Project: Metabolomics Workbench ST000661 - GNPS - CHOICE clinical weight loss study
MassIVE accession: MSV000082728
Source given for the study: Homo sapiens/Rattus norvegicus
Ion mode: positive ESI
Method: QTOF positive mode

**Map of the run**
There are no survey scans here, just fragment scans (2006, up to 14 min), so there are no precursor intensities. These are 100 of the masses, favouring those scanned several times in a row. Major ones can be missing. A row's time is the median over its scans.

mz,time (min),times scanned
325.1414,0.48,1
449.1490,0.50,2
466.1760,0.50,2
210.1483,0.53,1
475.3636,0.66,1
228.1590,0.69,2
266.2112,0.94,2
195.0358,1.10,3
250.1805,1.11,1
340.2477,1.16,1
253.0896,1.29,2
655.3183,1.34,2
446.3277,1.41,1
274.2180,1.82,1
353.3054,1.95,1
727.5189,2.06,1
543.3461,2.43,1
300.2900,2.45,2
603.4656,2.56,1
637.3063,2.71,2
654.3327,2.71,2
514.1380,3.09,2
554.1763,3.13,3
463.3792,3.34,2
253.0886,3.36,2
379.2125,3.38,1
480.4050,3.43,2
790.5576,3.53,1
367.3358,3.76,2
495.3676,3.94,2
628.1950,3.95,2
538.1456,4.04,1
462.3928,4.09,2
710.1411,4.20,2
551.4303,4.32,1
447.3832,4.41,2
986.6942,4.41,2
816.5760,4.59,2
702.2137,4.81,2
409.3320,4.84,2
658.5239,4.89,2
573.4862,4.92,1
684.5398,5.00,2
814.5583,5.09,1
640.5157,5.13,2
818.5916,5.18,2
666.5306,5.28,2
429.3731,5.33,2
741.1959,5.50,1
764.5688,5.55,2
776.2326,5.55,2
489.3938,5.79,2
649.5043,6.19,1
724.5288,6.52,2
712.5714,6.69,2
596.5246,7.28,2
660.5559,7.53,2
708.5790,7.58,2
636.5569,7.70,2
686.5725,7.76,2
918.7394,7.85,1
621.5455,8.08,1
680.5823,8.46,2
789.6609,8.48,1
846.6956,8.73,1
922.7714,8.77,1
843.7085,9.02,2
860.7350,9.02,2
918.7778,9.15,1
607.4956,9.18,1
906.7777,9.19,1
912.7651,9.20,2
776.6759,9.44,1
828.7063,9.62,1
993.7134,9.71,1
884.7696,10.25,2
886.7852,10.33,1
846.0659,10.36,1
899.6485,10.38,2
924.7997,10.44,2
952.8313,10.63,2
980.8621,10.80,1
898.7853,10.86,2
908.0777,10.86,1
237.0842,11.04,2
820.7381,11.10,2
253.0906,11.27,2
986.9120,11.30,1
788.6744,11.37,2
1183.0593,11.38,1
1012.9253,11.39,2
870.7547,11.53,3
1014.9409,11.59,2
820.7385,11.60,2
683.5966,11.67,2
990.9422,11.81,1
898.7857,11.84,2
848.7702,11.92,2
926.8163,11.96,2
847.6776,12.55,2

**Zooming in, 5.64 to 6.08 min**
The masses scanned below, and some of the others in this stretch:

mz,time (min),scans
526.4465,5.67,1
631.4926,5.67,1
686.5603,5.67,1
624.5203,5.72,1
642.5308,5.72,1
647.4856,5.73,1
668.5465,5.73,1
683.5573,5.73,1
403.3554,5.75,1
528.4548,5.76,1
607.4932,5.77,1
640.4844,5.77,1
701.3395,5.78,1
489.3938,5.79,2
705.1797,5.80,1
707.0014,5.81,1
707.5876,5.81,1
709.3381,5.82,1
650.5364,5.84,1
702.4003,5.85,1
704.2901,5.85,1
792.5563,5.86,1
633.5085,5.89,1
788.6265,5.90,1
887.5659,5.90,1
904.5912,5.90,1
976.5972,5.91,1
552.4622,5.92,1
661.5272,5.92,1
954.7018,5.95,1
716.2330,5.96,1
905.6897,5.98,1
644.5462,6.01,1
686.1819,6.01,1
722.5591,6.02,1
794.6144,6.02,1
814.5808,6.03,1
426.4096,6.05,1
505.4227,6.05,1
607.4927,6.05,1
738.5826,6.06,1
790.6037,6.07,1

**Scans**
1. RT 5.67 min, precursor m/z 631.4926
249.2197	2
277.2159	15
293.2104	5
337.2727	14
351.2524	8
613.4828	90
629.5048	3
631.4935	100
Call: Fragments: 613.4828 C39H65O5+, 351.2524 C21H35O4+, 293.2104 C18H29O3+, 277.2159 C18H29O2+. Ion formula probably C39H67O6+.

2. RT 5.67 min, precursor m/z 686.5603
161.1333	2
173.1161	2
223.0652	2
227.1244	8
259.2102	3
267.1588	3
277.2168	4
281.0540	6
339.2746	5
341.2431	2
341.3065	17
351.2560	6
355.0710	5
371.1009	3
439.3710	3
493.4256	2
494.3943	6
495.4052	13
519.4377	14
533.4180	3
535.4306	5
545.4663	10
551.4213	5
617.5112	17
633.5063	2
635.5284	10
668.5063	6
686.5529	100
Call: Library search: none. No formula scored well. Small ions: 161.1333 C12H17+.

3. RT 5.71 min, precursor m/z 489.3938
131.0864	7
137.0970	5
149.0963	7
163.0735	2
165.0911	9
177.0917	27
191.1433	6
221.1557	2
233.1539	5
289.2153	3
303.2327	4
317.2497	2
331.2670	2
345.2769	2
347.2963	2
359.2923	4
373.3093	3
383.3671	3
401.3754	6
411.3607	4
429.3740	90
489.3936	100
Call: The ion is C31H53O4+. Confidence 0.98.

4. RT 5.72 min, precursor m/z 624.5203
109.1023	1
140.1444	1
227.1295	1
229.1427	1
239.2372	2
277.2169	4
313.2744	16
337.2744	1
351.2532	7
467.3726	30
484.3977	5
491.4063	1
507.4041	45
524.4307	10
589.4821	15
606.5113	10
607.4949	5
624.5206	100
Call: The ion is C37H70NO6+. Confidence 0.93.

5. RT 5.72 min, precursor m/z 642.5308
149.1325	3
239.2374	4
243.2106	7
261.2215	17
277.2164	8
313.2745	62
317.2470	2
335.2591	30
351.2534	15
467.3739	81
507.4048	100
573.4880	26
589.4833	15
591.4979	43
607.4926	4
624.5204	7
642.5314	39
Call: Ion formula probably C37H72NO7+. Another ion of the same compound would help confirm this. Confidence 0.85.

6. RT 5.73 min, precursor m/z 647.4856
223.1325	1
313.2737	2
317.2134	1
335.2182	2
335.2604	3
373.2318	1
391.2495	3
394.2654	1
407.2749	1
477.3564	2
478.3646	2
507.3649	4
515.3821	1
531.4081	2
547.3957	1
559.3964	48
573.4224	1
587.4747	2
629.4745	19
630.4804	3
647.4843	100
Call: C37H68NaO7+; most likely C37H68O7 as [M+Na]+. No structure assigned. A better scan would help confirm this. Confidence 0.72.

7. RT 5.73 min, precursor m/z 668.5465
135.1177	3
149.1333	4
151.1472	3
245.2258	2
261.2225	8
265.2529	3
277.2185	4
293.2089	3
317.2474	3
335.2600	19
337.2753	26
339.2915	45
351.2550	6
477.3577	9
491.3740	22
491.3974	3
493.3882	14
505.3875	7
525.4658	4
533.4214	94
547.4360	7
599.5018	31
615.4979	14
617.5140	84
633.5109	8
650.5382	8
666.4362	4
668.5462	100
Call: Ion formula probably C39H74NO7+. A better scan would help confirm this.

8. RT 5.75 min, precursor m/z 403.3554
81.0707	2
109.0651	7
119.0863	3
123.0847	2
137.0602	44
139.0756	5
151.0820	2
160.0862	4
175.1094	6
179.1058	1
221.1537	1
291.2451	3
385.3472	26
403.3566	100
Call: Tentatively delta-Tocopherol, Cc1cc(O)cc2c1OC(C)(CCCC(C)CCCC(C)CCCC(C)C)CC2 or a related isomer (C27H46O2, [M+H]+). A better scan would help confirm this. Confidence 0.55.
Chance of each structure for C27H46O2 [M+H]+: delta-Tocopherol, Cc1cc(O)cc2c1OC(C)(CCCC(C)CCCC(C)CCCC(C)C)CC2: 38%; CC1=CC(=O)C=C(CCC(C)CCCC(C)CCCC(C)CCCC(C)C)C1=O (in silico): 5%; CC(=CCc1cc(O)c(C)cc1O)CCCC(C)CCCC(C)CCCC(C)C: 3%; Cc1c(O)ccc2c1CCC(C)(CCCC(C)CCCC(C)CCCC(C)C)O2: 3%; Cc1cc(O)cc2c1OC(C)C(CCCC(C)CCCC(C)CCCC(C)C)C2: 3%; not listed: 48%

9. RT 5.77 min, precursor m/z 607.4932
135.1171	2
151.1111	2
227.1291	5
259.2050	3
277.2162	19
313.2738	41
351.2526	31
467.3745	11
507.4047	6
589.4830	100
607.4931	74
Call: Assigned ions: 589.4830 C37H65O5+, 351.2526 C21H35O4+, 313.2738 C19H37O3+, 277.2162 C18H29O2+. C37H67O6+; most likely C37H66O6 as [M+H]+. No structure assigned. Confidence 0.96.

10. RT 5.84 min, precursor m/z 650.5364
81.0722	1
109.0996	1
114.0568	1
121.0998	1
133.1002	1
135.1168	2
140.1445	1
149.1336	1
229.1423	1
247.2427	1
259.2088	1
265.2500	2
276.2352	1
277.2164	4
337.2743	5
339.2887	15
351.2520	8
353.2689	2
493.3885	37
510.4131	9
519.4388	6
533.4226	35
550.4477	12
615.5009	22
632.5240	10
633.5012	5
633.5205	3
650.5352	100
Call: Ion formula probably C39H72NO6+. Another ion of the same compound would help confirm this. Confidence 0.76.

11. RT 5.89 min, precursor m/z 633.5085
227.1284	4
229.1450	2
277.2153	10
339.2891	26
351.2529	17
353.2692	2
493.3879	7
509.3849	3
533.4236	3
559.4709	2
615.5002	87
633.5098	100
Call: Assigned ions: 615.5002 C39H67O5+, 339.2891 C21H39O3+. Ion formula probably C39H69O6+.

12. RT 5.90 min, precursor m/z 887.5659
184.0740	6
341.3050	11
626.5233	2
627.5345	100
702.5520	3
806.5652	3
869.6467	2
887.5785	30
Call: Assigned ions: 627.5345 C41H71O4+, 341.3050 C21H41O3+. Tentatively the lipid PI 38:4 (C47H83O13P, [M+H]+). Confidence 0.63.

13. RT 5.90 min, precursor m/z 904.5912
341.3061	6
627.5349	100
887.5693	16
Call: Comes out with scan 12, and together they fit one molecule, C47H83O13P, as [M+H]+ there and [M+NH4]+ here. Fragments: 887.5693 C47H84O13P+, 627.5349 C41H71O4+. [M+NH4]+ of PI 38:4, C47H83O13P (rule-based lipid annotation). Only the total of carbons and double bonds is known.

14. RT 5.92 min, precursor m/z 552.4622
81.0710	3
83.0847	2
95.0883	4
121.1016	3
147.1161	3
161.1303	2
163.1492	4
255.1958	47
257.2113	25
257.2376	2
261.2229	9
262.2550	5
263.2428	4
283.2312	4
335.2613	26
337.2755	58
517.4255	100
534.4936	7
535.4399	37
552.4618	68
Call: [M+NH4]+ of DG 30:3, C33H58O5 (rule-based lipid annotation). Sum composition; the individual chains are not resolved.

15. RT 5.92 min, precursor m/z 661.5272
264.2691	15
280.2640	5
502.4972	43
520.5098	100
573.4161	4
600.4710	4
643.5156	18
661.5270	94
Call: Likely the lipid PE-Cer 34:1;O2 (C36H73N2O6P, [M+H]+). Confidence 0.73.

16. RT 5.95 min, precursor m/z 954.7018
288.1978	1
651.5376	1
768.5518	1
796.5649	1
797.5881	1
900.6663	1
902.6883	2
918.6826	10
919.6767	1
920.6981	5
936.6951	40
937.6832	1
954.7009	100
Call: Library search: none. No formula scored well. Neutral losses: H2O to 936.6951, 2 H2O to 918.6826.

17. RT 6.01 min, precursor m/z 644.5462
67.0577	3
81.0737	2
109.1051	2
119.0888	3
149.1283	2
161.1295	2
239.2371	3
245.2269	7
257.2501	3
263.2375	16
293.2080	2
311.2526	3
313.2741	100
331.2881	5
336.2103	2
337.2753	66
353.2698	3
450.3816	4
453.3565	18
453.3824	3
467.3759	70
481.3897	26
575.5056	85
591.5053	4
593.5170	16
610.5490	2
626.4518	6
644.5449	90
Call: Fragment formulas: 337.2753 C21H37O3+, 313.2741 C19H37O3+, 263.2375 C18H31O+, 245.2269 C18H29+. Ion formula probably C37H74NO7+.

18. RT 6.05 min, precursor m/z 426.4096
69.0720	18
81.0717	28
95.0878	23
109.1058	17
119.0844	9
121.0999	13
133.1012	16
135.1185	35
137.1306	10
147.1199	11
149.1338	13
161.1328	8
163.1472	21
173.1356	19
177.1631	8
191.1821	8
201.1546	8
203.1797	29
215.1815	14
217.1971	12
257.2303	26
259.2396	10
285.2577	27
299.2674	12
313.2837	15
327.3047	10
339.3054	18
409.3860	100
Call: Ion formula probably C30H52N+. A better scan would help confirm this.

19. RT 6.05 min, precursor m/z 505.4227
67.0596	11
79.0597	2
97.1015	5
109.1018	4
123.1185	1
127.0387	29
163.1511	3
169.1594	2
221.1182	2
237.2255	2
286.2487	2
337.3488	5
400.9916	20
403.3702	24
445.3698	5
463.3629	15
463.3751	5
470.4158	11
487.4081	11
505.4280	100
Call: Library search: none. No formula scored well. Small ions: 169.1594 C11H21O+, 109.1018 C8H13+, 97.1015 C7H13+.

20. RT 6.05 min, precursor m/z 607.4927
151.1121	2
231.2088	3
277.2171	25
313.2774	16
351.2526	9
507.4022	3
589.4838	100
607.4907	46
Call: Assigned product ions: 589.4838 C37H65O5+, 351.2526 C21H35O4+, 277.2171 C18H29O2+. C37H67O6+; most likely C37H66O6 as [M+H]+. No structure assigned. Confidence 0.98. Class: Glycerolipids.

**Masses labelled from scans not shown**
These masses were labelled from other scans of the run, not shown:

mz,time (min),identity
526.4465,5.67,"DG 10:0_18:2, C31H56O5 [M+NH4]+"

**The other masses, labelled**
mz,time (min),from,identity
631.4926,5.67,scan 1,tentatively C39H67O6+
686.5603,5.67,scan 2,unlabelled
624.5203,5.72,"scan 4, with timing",probably [M+NH4]+ of the molecule that gives 607.4932 (C37H66O6)
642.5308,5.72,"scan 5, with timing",probably [M+NH4]+ of the molecule that gives 647.4856 (C37H68O7)
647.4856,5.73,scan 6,probably C37H68O7 [M+Na]+
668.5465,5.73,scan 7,tentatively C39H74NO7+
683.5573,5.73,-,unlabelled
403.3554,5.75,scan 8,"tentatively delta-Tocopherol or an isomer, C27H46O2 [M+H]+"
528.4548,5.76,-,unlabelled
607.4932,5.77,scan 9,probably C37H66O6 [M+H]+
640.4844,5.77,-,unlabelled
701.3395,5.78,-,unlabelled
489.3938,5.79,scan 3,C31H53O4+
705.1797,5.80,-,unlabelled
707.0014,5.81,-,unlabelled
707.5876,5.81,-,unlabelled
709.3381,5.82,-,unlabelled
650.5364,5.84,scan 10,tentatively C39H72NO6+
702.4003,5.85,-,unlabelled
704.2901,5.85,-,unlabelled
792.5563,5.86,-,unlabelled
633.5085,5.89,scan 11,tentatively C39H69O6+
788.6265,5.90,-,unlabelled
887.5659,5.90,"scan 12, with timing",probably [M+H]+ of the molecule that gives 904.5912 (PI 38:4)
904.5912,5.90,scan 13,"PI 38:4, C47H83O13P [M+NH4]+"
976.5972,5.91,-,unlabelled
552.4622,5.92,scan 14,"DG 30:3, C33H58O5 [M+NH4]+"
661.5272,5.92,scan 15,"likely PE-Cer 34:1;O2, C36H73N2O6P [M+H]+"
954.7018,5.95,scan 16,unlabelled
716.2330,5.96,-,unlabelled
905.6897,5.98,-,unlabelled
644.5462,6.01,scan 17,tentatively C37H74NO7+
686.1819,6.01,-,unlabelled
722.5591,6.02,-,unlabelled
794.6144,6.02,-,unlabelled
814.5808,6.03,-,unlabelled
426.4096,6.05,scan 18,tentatively C30H52N+
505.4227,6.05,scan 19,unlabelled
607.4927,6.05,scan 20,probably C37H66O6 [M+H]+
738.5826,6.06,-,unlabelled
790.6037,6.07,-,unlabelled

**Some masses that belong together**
- At 5.73 min, 2 masses probably come from one molecule, C37H68O7: 647.4856 [M+Na]+ and 642.5308 [M+NH4]+.
- At 5.77 min, 2 masses probably come from one molecule, C37H66O6: 607.4932 [M+H]+ and 624.5203 [M+NH4]+.
- At 5.90 min, 2 masses probably come from one molecule, PI 38:4 (C47H83O13P): 904.5912 [M+NH4]+ and 887.5659 [M+H]+.